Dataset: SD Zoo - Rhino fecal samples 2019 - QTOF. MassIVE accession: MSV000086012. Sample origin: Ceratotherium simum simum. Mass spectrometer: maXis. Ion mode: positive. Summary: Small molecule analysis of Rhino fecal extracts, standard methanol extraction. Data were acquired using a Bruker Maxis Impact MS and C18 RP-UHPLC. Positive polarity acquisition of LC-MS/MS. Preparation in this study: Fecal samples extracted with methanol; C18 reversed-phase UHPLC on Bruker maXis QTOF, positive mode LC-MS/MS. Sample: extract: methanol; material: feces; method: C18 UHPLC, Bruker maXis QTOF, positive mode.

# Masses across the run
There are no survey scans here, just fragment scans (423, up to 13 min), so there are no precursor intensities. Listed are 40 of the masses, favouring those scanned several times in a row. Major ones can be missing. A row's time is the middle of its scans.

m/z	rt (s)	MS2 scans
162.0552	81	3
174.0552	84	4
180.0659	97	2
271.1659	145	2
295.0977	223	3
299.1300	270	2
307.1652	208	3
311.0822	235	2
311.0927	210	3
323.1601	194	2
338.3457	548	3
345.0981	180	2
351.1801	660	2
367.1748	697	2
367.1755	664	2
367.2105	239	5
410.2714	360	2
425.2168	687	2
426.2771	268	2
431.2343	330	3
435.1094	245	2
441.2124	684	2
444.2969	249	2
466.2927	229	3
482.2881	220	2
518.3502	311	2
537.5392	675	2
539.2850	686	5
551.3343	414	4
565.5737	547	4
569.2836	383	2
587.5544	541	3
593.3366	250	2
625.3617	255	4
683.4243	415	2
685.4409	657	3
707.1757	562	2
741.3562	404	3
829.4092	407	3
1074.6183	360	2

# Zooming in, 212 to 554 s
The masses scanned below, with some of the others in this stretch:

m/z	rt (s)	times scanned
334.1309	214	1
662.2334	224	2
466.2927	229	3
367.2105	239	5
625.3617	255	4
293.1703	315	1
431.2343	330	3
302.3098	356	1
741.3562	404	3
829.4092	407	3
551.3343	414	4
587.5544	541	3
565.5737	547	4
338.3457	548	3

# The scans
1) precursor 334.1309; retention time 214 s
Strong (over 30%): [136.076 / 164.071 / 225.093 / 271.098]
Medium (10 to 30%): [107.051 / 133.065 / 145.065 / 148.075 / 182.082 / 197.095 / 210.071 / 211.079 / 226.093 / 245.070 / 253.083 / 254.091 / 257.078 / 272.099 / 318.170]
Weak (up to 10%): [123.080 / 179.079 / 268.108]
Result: Tentative composition C17H20NO6+. This ion alone may not settle the call. (p = 0.84).
Peaks: 107.051 = C7H7O+; 123.080 = C8H11O+; 133.065 = C9H9O+; 145.065 = C10H9O+; 164.071 = C9H10NO2+; 182.082 = C9H12NO3+; 197.095 = C14H13O+; 225.093 = C15H13O2+; 257.078 = C15H13O4+ (loss of C2H7NO2); 271.098 = C16H15O4+ (loss of CH5NO2)

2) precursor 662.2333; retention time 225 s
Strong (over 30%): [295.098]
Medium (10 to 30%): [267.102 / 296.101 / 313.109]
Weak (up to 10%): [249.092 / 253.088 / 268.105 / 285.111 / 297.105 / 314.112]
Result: Formula candidates: C28H40NO17+ 0.24. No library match.

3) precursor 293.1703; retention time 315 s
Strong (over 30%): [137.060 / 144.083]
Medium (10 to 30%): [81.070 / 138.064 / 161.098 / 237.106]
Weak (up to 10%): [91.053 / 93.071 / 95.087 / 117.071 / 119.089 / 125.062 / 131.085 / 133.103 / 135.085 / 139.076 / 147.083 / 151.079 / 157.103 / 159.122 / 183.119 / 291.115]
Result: Mass differences fit C4H8 to 237.106. Fragments with one fitting formula: 95.087 C7H11+, 93.071 C7H9+. Formula candidates: C12H25N2O6+ 0.19. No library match.

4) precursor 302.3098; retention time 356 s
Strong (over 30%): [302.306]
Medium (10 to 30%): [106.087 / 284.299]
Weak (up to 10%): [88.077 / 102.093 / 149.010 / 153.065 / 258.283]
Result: Ion formula C18H40NO2+; adduct and structure open. A better scan would help confirm this.

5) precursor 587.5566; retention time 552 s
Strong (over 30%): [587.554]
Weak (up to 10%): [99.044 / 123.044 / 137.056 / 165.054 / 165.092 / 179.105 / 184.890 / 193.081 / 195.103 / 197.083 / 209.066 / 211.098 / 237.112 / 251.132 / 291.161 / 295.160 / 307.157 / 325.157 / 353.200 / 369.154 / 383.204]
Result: Tentative composition C36H72N2NaO2+. This ion alone may not settle the call.

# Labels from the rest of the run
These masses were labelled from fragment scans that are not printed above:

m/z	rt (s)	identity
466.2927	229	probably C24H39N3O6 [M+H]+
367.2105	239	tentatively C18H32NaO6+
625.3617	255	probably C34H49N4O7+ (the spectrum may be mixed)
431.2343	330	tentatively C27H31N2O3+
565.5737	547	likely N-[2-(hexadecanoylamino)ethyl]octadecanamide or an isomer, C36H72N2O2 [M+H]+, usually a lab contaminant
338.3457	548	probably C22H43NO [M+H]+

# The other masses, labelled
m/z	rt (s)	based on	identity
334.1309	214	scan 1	tentatively C17H20NO6+
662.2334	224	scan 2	unknown
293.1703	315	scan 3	unknown
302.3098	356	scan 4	probably C18H40NO2+
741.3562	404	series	likely an ethoxylated polymer, one of a series with steps of C2H4O
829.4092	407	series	likely an ethoxylated polymer, one of a series with steps of C2H4O
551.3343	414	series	likely an ethoxylated polymer, one of a series with steps of C2H4O
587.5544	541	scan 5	tentatively C36H72N2NaO2+